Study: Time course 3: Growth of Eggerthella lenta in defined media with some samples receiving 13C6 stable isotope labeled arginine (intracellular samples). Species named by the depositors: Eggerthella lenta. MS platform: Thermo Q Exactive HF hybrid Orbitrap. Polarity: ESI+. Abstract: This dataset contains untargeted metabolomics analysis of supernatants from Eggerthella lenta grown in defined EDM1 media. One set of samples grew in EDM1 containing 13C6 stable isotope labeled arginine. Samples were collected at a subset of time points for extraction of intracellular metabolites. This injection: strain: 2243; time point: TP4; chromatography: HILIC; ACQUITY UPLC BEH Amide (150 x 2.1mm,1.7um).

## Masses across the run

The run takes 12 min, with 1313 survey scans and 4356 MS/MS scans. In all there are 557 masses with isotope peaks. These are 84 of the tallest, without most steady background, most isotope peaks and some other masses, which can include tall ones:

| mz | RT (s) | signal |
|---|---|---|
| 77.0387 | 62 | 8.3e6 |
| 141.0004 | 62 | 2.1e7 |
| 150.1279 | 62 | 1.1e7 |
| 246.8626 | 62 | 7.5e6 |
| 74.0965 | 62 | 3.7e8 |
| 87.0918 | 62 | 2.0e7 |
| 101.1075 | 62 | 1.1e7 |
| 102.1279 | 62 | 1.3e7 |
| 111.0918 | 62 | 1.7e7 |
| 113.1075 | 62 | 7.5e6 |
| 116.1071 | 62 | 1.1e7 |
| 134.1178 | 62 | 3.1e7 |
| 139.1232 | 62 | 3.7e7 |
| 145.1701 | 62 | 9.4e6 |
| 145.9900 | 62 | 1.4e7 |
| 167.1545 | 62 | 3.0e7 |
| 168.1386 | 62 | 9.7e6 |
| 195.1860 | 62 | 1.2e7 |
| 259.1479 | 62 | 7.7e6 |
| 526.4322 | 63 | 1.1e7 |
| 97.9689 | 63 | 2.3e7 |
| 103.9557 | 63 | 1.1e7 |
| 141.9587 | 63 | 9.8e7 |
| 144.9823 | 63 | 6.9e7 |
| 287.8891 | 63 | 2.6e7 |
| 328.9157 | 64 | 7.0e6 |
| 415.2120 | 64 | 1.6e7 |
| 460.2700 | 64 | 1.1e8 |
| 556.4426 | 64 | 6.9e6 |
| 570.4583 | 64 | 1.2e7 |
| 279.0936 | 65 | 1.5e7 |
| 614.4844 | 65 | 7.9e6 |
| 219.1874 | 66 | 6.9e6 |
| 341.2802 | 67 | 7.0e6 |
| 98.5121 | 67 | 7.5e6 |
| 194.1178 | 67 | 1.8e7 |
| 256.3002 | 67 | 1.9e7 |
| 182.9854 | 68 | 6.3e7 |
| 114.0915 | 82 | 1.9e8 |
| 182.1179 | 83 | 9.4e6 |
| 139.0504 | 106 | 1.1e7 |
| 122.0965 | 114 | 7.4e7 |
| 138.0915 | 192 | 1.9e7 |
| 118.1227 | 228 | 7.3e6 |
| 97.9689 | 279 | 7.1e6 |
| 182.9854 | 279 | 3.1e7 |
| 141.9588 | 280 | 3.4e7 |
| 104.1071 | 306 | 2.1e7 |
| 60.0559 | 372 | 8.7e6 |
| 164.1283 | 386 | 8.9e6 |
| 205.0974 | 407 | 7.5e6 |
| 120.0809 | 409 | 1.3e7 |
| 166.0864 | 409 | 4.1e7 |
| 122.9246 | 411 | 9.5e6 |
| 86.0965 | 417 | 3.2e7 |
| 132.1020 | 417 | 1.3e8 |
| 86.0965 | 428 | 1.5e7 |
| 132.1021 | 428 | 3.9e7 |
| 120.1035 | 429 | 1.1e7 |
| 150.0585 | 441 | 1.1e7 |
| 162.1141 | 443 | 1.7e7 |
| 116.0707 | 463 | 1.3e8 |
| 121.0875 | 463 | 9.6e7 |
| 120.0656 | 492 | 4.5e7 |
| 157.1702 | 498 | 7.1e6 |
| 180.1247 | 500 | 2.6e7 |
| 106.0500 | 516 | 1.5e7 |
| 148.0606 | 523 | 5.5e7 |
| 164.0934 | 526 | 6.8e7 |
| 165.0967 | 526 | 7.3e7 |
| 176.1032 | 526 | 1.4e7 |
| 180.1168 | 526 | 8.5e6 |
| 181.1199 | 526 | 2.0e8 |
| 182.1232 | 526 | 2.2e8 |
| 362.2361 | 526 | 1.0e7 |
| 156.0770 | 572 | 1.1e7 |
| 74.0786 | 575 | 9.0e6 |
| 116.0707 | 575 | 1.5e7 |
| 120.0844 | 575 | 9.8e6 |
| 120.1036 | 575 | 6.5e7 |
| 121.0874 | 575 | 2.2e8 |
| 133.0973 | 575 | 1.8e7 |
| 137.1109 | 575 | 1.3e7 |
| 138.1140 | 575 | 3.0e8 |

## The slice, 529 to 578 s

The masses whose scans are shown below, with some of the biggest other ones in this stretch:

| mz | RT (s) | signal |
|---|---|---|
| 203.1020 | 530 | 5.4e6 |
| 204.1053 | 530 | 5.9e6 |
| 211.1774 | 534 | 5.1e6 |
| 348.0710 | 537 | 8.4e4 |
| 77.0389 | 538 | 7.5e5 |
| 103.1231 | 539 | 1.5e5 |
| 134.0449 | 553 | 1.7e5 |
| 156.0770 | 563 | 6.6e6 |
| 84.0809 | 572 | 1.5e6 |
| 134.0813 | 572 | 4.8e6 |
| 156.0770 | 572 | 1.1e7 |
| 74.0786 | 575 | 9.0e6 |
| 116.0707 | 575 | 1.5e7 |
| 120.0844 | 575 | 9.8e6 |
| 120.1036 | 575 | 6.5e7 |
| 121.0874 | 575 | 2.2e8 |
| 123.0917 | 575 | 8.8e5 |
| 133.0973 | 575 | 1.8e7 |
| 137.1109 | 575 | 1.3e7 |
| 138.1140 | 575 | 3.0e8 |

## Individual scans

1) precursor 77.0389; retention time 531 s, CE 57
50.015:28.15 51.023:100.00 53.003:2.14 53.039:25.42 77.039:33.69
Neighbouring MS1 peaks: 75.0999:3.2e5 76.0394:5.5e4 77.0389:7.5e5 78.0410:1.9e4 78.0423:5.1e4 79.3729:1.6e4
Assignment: Ion formula probably C6H5+. Possibly formed in the source. Confidence 0.67.
Assigned peaks:
50.015 C4H2+•
51.023 C4H3+ (C2H2 lost)
77.039 precursor

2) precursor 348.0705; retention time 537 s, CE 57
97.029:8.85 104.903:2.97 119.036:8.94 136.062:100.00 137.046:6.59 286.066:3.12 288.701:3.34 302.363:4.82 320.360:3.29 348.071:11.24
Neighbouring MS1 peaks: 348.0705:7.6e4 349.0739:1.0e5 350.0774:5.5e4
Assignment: Low-mass fragments fit 137.046 C5H5N4O+, 136.062 C5H6N5+, 119.036 C5H3N4+, 97.029 C5H5O2+. Commonly read as 136.062 (protonated adenine), though other structures fit. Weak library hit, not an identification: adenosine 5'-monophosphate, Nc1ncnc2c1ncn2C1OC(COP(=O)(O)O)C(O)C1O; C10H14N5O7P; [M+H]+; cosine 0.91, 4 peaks.

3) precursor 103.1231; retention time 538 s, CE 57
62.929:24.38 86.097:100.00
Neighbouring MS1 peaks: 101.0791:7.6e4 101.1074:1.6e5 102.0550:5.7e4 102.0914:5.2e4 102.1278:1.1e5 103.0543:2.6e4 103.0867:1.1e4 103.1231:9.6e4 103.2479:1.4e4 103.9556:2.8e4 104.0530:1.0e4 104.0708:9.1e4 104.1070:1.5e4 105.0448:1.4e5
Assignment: Ion C5H15N2+, likely [M+H]+ of C5H14N2; structure open. Confidence 0.97.
Candidates for C5H14N2 [M+H]+, with the chance of each:
Cadaverine, NCCCCCN, p=0.06
Dimethylaminopropylamine, CN(C)CCCN, p=0.06
N-Isopropylethylenediamine, CC(C)NCCN, p=0.04
not listed, p=0.84
Assigned peaks:
86.097 C5H12N+ (NH3 lost)

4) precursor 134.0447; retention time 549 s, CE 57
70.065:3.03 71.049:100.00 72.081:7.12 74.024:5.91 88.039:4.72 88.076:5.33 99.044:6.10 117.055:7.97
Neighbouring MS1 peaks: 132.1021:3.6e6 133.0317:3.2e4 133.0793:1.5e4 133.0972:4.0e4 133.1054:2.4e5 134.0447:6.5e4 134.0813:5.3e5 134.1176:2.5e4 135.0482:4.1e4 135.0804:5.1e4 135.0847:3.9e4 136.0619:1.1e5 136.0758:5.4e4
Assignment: Low-mass fragments fit 74.024 C2H4NO2+, 71.049 C4H7O+. The spectrum may be mixed.

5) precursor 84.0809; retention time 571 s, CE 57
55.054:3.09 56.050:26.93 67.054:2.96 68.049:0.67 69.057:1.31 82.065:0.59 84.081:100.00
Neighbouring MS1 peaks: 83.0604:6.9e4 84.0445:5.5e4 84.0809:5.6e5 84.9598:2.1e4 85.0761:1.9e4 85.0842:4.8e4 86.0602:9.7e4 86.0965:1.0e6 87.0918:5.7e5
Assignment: The ion is C5H10N+. Confidence 1.00.
Assigned peaks:
55.054 C4H7+ (CH3N lost)
56.050 C3H6N+ (C2H4 lost)
67.054 C5H7+ (NH3 lost)
84.081 precursor

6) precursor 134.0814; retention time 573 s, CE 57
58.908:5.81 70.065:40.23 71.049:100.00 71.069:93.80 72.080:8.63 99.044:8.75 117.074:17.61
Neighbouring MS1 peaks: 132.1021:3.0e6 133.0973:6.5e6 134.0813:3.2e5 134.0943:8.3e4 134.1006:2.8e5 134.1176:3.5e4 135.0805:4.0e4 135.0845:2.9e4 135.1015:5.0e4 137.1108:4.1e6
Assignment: Ion C5H12NO3+, likely [M+H]+ of C5H11NO3; structure open. Confidence 1.00. Likely class: Carboxylic acids and derivatives.
Assigned peaks:
70.065 C4H8N+ (CH2O2 + H2O lost)
71.049 C4H7O+ (CH5NO2 lost)
72.080 C4H10N+ (CH2O3 lost)
99.044 C5H7O2+ (H2O + NH3 lost)

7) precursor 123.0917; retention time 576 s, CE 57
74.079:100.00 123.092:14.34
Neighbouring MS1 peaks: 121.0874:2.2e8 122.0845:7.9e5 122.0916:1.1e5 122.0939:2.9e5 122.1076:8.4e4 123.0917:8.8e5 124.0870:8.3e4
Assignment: Ion formula probably C7H11N2+. Much of the strong signal is not assigned to this ion.

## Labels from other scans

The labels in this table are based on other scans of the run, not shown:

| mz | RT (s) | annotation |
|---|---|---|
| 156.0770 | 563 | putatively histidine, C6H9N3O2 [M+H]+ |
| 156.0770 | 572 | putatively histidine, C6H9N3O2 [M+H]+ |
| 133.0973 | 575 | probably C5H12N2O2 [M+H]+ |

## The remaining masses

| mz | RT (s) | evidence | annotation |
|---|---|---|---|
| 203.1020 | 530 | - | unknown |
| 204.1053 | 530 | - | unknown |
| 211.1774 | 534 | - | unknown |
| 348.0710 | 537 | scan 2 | unknown |
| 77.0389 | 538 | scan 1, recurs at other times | tentatively C6H5+ (perhaps background, or a peak's tail) |
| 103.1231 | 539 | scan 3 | probably C5H14N2 [M+H]+ |
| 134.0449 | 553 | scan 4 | unknown |
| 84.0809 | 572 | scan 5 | C5H10N+ |
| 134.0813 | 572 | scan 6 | probably C5H11NO3 [M+H]+ |
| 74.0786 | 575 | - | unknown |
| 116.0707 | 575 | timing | probably [M+H-NH3]+ of the molecule that gives 133.0973 (C5H12N2O2) |
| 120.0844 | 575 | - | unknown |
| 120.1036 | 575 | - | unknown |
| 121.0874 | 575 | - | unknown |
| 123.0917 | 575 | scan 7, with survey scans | probably an isotope peak of 121.0874, and not the ion that its scan alone suggests |
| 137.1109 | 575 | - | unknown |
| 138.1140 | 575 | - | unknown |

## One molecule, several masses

- At 575 s, 2 masses probably come from one molecule, C5H12N2O2: 133.0973 [M+H]+ and 116.0707 [M+H-NH3]+.